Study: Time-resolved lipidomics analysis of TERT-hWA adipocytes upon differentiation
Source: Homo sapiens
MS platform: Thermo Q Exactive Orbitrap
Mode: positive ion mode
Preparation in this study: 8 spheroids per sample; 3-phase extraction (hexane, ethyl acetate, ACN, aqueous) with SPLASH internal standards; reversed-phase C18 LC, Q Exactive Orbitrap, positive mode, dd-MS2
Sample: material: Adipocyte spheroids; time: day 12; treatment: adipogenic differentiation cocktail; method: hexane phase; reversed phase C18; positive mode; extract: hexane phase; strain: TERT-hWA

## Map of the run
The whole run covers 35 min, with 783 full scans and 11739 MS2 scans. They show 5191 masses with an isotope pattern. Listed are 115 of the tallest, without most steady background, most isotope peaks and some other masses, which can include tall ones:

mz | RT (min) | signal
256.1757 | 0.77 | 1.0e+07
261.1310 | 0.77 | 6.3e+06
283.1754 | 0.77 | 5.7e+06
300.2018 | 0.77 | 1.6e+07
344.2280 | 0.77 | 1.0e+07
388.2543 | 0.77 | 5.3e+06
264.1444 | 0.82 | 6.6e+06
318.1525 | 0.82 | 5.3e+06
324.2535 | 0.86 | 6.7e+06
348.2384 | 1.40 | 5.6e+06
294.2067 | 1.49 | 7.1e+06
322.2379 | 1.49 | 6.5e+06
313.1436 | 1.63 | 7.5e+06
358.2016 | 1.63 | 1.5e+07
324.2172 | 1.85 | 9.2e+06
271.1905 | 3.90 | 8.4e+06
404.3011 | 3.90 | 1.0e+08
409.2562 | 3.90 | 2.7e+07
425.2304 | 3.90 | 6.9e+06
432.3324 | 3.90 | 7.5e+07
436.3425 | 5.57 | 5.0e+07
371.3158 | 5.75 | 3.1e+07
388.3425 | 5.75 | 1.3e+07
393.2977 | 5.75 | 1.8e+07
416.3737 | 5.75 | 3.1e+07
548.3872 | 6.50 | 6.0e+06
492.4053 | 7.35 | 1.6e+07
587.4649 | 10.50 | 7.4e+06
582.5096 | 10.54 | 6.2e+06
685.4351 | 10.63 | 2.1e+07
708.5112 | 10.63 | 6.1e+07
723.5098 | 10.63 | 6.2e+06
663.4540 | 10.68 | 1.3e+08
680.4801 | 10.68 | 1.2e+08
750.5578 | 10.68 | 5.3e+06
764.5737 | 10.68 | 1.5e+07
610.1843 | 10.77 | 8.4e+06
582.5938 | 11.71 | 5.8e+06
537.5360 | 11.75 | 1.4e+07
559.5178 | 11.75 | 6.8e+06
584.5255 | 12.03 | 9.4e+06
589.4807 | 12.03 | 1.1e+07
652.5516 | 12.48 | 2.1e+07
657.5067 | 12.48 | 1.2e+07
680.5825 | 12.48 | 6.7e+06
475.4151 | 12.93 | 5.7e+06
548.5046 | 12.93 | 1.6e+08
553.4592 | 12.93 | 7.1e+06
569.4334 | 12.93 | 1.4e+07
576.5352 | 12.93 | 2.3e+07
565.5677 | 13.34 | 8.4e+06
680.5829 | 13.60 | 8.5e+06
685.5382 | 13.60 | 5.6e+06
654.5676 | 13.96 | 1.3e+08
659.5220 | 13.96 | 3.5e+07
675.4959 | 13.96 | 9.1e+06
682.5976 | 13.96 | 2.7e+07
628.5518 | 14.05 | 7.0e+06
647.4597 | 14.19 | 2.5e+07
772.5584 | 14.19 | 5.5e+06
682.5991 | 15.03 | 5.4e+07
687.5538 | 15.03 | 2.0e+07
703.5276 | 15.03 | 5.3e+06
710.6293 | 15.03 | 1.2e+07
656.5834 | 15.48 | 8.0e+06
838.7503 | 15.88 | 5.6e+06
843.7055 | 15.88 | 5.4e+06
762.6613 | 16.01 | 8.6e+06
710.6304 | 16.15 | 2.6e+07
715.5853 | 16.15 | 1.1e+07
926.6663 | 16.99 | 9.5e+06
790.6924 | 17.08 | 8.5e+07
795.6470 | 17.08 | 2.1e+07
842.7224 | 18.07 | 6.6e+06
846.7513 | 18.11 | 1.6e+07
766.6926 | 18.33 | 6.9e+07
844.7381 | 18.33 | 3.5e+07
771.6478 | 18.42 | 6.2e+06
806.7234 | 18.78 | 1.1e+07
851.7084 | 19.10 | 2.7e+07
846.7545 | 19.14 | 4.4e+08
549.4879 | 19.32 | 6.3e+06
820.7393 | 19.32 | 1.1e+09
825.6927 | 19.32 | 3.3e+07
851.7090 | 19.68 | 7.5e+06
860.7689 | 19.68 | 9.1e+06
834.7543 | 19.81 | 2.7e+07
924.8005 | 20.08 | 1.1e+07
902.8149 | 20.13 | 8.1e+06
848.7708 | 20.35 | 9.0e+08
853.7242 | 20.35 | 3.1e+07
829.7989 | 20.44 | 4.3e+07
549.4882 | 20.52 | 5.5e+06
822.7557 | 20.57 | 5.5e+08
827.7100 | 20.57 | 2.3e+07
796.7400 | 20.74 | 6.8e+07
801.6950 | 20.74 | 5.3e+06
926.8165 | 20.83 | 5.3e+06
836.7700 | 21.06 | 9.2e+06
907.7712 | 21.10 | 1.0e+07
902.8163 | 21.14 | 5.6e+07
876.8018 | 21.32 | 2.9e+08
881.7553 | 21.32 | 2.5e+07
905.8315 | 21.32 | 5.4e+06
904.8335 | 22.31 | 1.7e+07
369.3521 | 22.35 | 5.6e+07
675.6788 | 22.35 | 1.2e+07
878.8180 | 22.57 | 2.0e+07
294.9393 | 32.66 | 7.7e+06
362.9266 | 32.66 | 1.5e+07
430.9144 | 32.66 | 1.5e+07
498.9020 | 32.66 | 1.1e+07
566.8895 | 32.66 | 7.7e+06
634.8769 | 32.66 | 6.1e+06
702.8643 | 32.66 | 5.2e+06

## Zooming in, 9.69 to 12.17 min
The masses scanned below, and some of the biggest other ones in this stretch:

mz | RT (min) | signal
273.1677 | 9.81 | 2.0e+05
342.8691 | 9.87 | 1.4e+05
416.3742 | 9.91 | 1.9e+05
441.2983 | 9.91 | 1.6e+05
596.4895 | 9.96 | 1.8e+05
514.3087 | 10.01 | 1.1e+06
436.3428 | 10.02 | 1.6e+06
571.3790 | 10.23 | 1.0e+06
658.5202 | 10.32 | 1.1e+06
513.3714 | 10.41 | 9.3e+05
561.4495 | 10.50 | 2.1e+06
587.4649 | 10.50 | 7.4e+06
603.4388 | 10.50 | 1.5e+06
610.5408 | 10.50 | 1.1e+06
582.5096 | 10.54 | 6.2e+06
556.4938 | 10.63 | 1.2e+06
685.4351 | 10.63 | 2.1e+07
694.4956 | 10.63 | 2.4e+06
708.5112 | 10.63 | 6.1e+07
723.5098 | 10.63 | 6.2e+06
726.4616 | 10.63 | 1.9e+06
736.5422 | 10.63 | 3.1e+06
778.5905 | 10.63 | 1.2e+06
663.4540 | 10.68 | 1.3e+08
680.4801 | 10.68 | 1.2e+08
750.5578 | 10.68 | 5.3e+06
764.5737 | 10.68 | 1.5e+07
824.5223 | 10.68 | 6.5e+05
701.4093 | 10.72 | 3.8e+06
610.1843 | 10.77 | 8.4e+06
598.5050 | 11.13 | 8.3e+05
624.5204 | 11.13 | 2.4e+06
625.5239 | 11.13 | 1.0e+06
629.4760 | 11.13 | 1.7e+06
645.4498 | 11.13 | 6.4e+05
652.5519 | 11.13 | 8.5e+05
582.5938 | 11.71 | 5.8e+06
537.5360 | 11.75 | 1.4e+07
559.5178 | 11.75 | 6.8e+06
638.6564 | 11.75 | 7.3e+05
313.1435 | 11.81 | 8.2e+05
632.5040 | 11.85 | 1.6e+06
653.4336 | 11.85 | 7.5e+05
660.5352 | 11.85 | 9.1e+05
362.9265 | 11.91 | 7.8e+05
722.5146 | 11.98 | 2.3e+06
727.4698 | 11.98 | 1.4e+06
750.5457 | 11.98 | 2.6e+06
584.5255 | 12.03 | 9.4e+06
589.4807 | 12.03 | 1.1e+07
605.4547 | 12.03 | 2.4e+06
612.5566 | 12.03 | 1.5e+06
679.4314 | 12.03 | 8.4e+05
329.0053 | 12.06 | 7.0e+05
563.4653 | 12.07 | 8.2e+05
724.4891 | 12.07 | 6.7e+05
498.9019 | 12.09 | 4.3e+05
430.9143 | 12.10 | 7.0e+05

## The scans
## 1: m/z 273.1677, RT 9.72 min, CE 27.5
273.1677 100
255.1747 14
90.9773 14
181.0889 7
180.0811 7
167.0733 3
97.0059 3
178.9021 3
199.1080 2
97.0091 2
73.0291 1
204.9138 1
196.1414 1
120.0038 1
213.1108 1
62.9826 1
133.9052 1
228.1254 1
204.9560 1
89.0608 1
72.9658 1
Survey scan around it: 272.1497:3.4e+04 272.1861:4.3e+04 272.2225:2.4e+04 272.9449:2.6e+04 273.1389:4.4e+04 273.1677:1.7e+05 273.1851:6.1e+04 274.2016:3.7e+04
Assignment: Composition C12H26NaO5+; not identified further. Another ion of the same compound would help confirm this. The spectrum may be mixed.

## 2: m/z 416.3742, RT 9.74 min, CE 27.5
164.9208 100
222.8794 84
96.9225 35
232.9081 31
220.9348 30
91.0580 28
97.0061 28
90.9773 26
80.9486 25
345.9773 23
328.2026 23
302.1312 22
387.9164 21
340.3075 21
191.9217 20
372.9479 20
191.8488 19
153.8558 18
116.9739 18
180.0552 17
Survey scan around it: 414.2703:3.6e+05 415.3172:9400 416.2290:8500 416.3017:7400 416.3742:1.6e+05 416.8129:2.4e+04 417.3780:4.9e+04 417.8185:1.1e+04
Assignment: Tentative composition C24H50NO4+. This scan alone may not settle the call. Much of the strong signal is not assigned to this ion.

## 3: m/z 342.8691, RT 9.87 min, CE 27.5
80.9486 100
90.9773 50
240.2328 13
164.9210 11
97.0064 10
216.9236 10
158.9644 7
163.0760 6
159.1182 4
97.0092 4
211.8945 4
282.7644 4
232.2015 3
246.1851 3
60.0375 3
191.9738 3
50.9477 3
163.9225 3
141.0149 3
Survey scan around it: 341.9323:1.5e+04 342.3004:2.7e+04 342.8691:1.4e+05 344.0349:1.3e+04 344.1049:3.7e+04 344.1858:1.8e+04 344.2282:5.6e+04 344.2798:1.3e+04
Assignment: Likely inorganic or metal-containing ion.

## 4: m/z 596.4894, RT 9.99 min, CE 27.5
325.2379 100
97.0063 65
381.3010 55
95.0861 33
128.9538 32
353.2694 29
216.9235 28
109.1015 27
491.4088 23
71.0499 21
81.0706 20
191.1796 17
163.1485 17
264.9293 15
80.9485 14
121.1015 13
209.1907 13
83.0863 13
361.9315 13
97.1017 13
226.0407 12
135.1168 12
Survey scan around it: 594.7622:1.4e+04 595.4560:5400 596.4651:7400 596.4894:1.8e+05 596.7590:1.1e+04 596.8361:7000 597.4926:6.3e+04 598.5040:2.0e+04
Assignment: Tentative composition C35H66NO6+.
Peak formulas, by exact mass: 381.3010 C23H41O4+; 353.2694 C21H37O4+; 325.2379 C19H33O4+; 209.1907 C14H25O+; 191.1796 C14H23+; 163.1485 C12H19+; 135.1168 C10H15+; 121.1015 C9H13+; 109.1015 C8H13+; 97.1017 C7H13+; 95.0861 C7H11+; 83.0863 C6H11+; 81.0706 C6H9+; 71.0499 C4H7O+

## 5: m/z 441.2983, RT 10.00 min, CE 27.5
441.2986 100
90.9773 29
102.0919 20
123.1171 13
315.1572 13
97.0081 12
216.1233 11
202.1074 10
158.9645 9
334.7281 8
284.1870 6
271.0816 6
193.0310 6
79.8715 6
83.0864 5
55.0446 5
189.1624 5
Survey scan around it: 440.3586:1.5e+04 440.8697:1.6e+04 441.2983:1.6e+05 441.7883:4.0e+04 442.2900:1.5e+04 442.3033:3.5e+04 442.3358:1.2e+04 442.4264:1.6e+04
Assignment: Composition C26H42NaO4+; not identified further. This scan alone may not settle the call.

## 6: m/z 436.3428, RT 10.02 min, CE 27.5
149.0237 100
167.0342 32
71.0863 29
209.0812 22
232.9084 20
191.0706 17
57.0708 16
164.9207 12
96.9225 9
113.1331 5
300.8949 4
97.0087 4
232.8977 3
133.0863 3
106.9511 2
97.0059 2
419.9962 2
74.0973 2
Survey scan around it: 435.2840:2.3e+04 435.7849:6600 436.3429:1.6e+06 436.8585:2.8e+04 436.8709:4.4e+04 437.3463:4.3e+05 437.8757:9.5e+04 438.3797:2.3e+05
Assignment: [M+NH4]+ of C26H42O4; a weak lead is Diisononyl phthalate, CC(C)CCCCCCOC(=O)c1ccccc1C(=O)OCCCCCCC(C)C or something close to it. Class: Benzene and substituted derivatives.
Peak formulas, by exact mass: 209.0812 C11H13O4+; 191.0706 C11H11O3+; 167.0342 C8H7O4+; 149.0237 C8H5O3+; 113.1331 C8H17+; 71.0863 C5H11+; 57.0708 C4H9+
Chance of each structure for C26H42O4 [M+NH4]+: Diisononyl phthalate, CC(C)CCCCCCOC(=O)c1ccccc1C(=O)OCCCCCCC(C)C 27%; 3-O-pentadecyl 1-O-propyl benzene-1,3-dicarboxylate, CCCCCCCCCCCCCCCOC(=O)c1cccc(C(=O)OCCC)c1 3%; Dinonyl phthalate, CCCCCCCCCOC(=O)c1ccccc1C(=O)OCCCCCCCCC 3%; Octyl decyl phthalate, CCCCCCCCCCOC(=O)c1ccccc1C(=O)OCCCCCCCC 3%; something else 64%

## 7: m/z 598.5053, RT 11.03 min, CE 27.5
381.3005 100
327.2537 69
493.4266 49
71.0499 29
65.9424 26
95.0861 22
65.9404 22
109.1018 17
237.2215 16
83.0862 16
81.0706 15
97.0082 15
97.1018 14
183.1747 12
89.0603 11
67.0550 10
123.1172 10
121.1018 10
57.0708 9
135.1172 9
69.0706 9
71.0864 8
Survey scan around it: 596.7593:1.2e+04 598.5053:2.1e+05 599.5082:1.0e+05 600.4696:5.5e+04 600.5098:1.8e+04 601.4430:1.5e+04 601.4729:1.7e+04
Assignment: triacylglycerol; TG 32:1; C35H64O6; [M+NH4]+.
Peak formulas, by exact mass: 493.4266 C31H57O4+; 381.3005 C23H41O4+; 327.2537 C19H35O4+; 237.2215 C16H29O+; 183.1747 C12H23O+; 135.1172 C10H15+; 123.1172 C9H15+; 121.1018 C9H13+; 109.1018 C8H13+; 97.1018 C7H13+; 95.0861 C7H11+; 83.0862 C6H11+; 81.0706 C6H9+; 71.0864 C5H11+; 71.0499 C4H7O+; 69.0706 C5H9+; 67.0550 C5H7+; 57.0708 C4H9+

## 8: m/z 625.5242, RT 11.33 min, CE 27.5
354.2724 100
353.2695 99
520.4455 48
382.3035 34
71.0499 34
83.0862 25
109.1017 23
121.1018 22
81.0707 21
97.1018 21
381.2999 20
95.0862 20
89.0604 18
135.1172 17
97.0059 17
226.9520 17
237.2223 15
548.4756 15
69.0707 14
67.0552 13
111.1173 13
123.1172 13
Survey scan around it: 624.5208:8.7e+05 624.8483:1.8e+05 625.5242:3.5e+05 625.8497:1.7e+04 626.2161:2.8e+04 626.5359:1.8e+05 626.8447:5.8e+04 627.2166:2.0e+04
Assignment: Composition C37H70NO6+; not identified further. The selected precursor is its M+1 isotope peak.

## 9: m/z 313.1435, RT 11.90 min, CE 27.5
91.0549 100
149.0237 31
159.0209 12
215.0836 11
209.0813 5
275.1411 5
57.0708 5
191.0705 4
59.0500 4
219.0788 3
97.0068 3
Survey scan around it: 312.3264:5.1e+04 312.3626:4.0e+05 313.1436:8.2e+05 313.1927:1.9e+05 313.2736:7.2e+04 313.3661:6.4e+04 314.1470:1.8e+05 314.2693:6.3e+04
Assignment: Likely Benzyl butyl phthalate, CCCCOC(=O)c1ccccc1C(=O)OCc1ccccc1 or a close isomer (C19H20O4, [M+H]+). Class: Benzene and substituted derivatives.
Peak formulas, by exact mass: 209.0813 C11H13O4+; 191.0705 C11H11O3+; 149.0237 C8H5O3+; 91.0549 C7H7+; 59.0500 C3H7O+; 57.0708 C4H9+

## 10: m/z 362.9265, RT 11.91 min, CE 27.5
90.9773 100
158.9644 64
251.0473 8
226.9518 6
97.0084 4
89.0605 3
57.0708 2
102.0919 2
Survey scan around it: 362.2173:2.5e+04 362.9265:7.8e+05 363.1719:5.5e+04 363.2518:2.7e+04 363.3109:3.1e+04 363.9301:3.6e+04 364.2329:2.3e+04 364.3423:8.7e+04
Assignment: Likely salt cluster ion.

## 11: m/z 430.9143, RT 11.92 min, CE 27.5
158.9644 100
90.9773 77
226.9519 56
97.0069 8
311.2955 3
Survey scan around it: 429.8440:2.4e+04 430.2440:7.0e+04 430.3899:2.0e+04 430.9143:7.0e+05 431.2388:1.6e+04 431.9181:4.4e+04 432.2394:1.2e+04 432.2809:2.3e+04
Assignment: Likely salt cluster ion.

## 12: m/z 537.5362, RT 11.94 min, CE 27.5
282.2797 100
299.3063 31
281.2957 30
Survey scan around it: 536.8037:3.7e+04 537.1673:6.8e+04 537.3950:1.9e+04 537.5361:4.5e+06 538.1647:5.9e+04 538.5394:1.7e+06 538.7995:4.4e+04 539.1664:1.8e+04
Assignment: Likely N-[2-(hexadecanoylamino)ethyl]hexadecanamide, CCCCCCCCCCCCCCCC(=O)NCCNC(=O)CCCCCCCCCCCCCCC or a close isomer (C34H68N2O2, [M+H]+). Class: Fatty Acyls.
Peak formulas, by exact mass: 299.3063 C18H39N2O+; 282.2797 C18H36NO+; 281.2957 C18H37N2+

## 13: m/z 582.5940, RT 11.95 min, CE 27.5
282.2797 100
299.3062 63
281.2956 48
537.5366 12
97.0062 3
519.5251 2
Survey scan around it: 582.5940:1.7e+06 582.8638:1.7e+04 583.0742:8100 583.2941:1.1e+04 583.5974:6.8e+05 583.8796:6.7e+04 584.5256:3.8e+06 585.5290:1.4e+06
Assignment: [M+NH4]+ of C36H72N2O2; a weak lead is N-[2-(hexadecanoylamino)ethyl]octadecanamide, CCCCCCCCCCCCCCCCCC(=O)NCCNC(=O)CCCCCCCCCCCCCCC or something close to it.
Peak formulas, by exact mass: 537.5366 C34H69N2O2+; 299.3062 C18H39N2O+; 282.2797 C18H36NO+; 281.2956 C18H37N2+

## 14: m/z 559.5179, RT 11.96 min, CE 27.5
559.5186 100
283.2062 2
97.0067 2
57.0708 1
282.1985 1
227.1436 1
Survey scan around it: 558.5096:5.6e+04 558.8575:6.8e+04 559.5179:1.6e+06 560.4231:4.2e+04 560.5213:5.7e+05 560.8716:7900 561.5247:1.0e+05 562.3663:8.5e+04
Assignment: Elutes with scan 12, and together they fit one molecule, C34H68N2O2, as [M+H]+ there and [M+Na]+ here. So this ion is probably C34H68N2NaO2+.

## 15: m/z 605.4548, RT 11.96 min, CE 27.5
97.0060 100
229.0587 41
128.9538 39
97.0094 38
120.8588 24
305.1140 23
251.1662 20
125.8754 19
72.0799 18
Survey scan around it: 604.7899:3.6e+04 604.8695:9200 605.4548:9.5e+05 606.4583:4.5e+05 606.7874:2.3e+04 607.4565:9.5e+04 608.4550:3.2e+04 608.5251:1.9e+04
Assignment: Composition C35H66KO5+; not identified further. Another ion of the same compound would help confirm this. Much of the strong signal is not assigned to this ion.

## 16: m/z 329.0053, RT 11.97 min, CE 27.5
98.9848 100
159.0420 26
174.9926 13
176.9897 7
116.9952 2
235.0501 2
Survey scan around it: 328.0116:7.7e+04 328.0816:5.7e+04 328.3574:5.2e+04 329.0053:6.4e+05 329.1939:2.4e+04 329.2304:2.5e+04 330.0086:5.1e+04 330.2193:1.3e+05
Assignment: Tentative composition C9H19Cl3O4P+. The selected precursor is its M+2 isotope peak.

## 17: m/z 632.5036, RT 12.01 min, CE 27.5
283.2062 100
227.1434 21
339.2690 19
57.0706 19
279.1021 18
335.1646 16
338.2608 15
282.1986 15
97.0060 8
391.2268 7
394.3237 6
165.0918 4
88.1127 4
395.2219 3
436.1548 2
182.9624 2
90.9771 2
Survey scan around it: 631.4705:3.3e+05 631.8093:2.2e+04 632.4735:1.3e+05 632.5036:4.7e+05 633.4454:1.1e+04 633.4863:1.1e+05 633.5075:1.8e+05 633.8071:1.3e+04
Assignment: Formula candidates: C42H66NO3+ 0.52; C35H71NO6P+ 0.48. Under C42H66NO3+: assigned product ions: 391.2268 C26H31O3+, 339.2690 C24H35O+, 335.1646 C22H23O3+, 283.2062 C20H27O+, 279.1021 C18H15O3+, 227.1434 C16H19O+, 57.0706 C4H9+. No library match.

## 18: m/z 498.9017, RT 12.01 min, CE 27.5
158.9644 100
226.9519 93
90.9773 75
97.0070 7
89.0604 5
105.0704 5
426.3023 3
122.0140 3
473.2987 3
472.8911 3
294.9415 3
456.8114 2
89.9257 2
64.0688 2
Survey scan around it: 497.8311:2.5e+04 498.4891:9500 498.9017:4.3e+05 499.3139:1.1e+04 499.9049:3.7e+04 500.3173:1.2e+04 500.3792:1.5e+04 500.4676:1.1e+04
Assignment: Likely salt cluster ion.

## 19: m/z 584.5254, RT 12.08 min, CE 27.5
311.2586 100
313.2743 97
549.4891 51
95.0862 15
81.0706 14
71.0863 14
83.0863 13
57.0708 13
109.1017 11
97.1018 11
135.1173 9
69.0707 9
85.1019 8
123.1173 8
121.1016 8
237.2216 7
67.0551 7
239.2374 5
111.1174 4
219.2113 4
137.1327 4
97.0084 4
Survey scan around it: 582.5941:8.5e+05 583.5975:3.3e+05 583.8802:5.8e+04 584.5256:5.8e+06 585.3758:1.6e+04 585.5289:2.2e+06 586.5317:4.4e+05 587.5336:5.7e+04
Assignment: Elutes with scan 15, and together they fit one molecule, C35H66O5, as [M+K]+ there and [M+NH4]+ here. Level 3: DG 16:0_16:1 | C35H66O5 | [M+NH4]+.
Peak formulas, by exact mass: 549.4891 C35H65O4+; 313.2743 C19H37O3+; 311.2586 C19H35O3+; 239.2374 C16H31O+; 237.2216 C16H29O+; 219.2113 C16H27+; 137.1327 C10H17+; 135.1173 C10H15+; 123.1173 C9H15+; 121.1016 C9H13+; 111.1174 C8H15+; 109.1017 C8H13+; 97.1018 C7H13+; 95.0862 C7H11+; 85.1019 C6H13+; 83.0863 C6H11+; 81.0706 C6H9+; 71.0863 C5H11+; 69.0707 C5H9+; 67.0551 C5H7+; 57.0708 C4H9+

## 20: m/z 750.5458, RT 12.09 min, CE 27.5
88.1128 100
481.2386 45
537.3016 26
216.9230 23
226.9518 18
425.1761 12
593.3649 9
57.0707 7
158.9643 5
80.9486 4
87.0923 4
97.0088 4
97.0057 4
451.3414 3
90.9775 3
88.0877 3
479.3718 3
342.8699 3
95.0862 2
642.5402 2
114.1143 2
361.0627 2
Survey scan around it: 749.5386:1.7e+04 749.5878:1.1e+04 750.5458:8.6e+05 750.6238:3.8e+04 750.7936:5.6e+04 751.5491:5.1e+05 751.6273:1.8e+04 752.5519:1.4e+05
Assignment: Fragments with one fitting formula: 88.1128 C5H14N+, 57.0707 C4H9+. Formula: undetermined. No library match.

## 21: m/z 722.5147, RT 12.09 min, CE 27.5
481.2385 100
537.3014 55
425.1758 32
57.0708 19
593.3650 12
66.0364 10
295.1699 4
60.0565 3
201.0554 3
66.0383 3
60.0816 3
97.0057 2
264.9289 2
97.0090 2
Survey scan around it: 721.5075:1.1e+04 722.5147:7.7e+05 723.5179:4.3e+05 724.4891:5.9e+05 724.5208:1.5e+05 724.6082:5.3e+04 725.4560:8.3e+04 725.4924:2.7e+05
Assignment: Fragments with one fitting formula: 57.0708 C4H9+. Formula candidates: C41H73NO7P+ 0.48; C48H68NO4+ 0.44. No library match.

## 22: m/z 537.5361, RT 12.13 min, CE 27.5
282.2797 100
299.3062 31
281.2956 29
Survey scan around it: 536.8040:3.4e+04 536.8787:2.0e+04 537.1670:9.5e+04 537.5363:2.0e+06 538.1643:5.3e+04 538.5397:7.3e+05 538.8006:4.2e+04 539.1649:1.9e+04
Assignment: Likely N-[2-(hexadecanoylamino)ethyl]hexadecanamide, CCCCCCCCCCCCCCCC(=O)NCCNC(=O)CCCCCCCCCCCCCCC or a close isomer (C34H68N2O2, [M+H]+). Class: Fatty Acyls.
Peak formulas, by exact mass: 299.3062 C18H39N2O+; 282.2797 C18H36NO+; 281.2956 C18H37N2+

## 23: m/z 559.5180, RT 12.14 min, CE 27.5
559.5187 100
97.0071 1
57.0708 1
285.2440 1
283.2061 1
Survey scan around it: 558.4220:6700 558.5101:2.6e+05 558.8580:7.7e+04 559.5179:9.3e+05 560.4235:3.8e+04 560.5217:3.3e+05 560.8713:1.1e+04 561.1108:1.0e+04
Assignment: Comes out with scan 12, and together they fit one molecule, C34H68N2O2, as [M+H]+ there and [M+Na]+ here. So this ion is probably C34H68N2NaO2+.

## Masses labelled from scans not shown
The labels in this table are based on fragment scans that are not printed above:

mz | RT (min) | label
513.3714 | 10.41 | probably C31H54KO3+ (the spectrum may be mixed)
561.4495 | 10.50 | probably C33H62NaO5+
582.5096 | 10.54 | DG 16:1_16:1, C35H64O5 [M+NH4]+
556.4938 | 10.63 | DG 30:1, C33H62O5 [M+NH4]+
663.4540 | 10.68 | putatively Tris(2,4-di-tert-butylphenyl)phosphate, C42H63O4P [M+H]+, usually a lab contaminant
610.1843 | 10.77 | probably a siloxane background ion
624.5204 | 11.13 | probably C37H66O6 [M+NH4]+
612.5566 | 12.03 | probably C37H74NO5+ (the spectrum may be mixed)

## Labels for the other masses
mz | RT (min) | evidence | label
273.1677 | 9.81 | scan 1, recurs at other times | probably C12H26NaO5+ (the spectrum may be mixed) (perhaps background, or a peak's tail)
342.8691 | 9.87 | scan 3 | probably an inorganic or metal-containing ion
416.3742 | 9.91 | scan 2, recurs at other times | tentatively C24H50NO4+ (the spectrum may be mixed) (perhaps background, or a peak's tail)
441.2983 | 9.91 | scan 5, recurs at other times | probably C26H42NaO4+ (perhaps background, or a peak's tail)
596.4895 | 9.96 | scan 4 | tentatively C35H66NO6+
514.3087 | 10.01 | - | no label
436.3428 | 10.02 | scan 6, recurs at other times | tentatively Diisononyl phthalate or an isomer, C26H42O4 [M+NH4]+, usually a lab contaminant (perhaps background, or a peak's tail)
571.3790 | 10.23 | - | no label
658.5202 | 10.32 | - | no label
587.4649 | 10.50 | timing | probably [M+Na]+ of the molecule that gives 582.5096 (DG 16:1_16:1)
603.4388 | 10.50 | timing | probably [M+K]+ of the molecule that gives 582.5096 (DG 16:1_16:1)
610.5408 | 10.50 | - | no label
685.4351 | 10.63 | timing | probably [M+Na]+ of the molecule that gives 663.4540 (putatively Tris(2,4-di-tert-butylphenyl)phosphate), usually a lab contaminant
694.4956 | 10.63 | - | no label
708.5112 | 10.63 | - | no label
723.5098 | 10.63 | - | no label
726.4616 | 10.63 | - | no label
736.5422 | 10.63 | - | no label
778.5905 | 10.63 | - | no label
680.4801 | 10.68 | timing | probably [M+NH4]+ of the molecule that gives 663.4540 (putatively Tris(2,4-di-tert-butylphenyl)phosphate), usually a lab contaminant
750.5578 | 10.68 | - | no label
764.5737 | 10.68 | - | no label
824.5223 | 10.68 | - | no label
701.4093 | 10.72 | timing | probably [M+K]+ of the molecule that gives 663.4540 (putatively Tris(2,4-di-tert-butylphenyl)phosphate), usually a lab contaminant
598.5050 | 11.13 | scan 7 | TG 32:1, C35H64O6 [M+NH4]+
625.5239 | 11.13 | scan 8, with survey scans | probably an isotope peak of 624.5204
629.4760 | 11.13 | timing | probably [M+Na]+ of the molecule that gives 624.5204 (C37H66O6)
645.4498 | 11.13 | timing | probably [M+K]+ of the molecule that gives 624.5204 (C37H66O6)
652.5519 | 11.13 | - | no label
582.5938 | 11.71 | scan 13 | tentatively N-[2-(hexadecanoylamino)ethyl]octadecanamide or an isomer, C36H72N2O2 [M+NH4]+, usually a lab contaminant
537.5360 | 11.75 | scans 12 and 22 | likely N-[2-(hexadecanoylamino)ethyl]hexadecanamide or an isomer, C34H68N2O2 [M+H]+, usually a lab contaminant
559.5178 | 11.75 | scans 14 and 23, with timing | probably [M+Na]+ of the molecule that gives 537.5360 (likely N-[2-(hexadecanoylamino)ethyl]hexadecanamide or an isomer), usually a lab contaminant
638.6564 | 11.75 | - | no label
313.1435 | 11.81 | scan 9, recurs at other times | likely Benzyl butyl phthalate or an isomer, C19H20O4 [M+H]+, usually a lab contaminant (perhaps background, or a peak's tail)
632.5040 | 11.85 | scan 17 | no label
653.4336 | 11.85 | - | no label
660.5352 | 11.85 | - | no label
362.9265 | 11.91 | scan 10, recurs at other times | probably a salt cluster ion (perhaps background, or a peak's tail)
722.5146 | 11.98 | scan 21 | no label
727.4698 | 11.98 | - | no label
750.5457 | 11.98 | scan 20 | no label
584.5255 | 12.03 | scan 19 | DG 16:0_16:1, C35H66O5 [M+NH4]+
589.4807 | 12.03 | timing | probably [M+Na]+ of the molecule that gives 584.5255 (DG 16:0_16:1)
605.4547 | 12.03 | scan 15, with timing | probably [M+K]+ of the molecule that gives 584.5255 (DG 16:0_16:1)
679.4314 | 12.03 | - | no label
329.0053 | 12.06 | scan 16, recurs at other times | perhaps an isotope peak of C9H19Cl3O4P+ (perhaps background, or a peak's tail)
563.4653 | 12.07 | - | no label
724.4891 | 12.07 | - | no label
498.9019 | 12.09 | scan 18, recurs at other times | probably a salt cluster ion (perhaps background, or a peak's tail)
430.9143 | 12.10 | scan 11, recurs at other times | probably a salt cluster ion (perhaps background, or a peak's tail)

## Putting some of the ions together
- At 10.54 min, 3 masses probably come from one molecule, DG 16:1_16:1 (C35H64O5): 582.5096 [M+NH4]+, 587.4649 [M+Na]+ and 603.4388 [M+K]+.
- At 10.68 min, 4 masses probably come from one molecule, putatively Tris(2,4-di-tert-butylphenyl)phosphate (C42H63O4P), usually a lab contaminant: 663.4540 [M+H]+, 685.4351 [M+Na]+, 680.4801 [M+NH4]+ and 701.4093 [M+K]+.
- At 11.13 min, 3 masses probably come from one molecule, C37H66O6: 624.5204 [M+NH4]+, 629.4760 [M+Na]+ and 645.4498 [M+K]+.
- At 11.75 min, 2 masses probably come from one molecule, likely N-[2-(hexadecanoylamino)ethyl]hexadecanamide or an isomer (C34H68N2O2), usually a lab contaminant: 537.5360 [M+H]+ and 559.5178 [M+Na]+.
- At 12.03 min, 3 masses probably come from one molecule, DG 16:0_16:1 (C35H66O5): 584.5255 [M+NH4]+, 589.4807 [M+Na]+ and 605.4547 [M+K]+.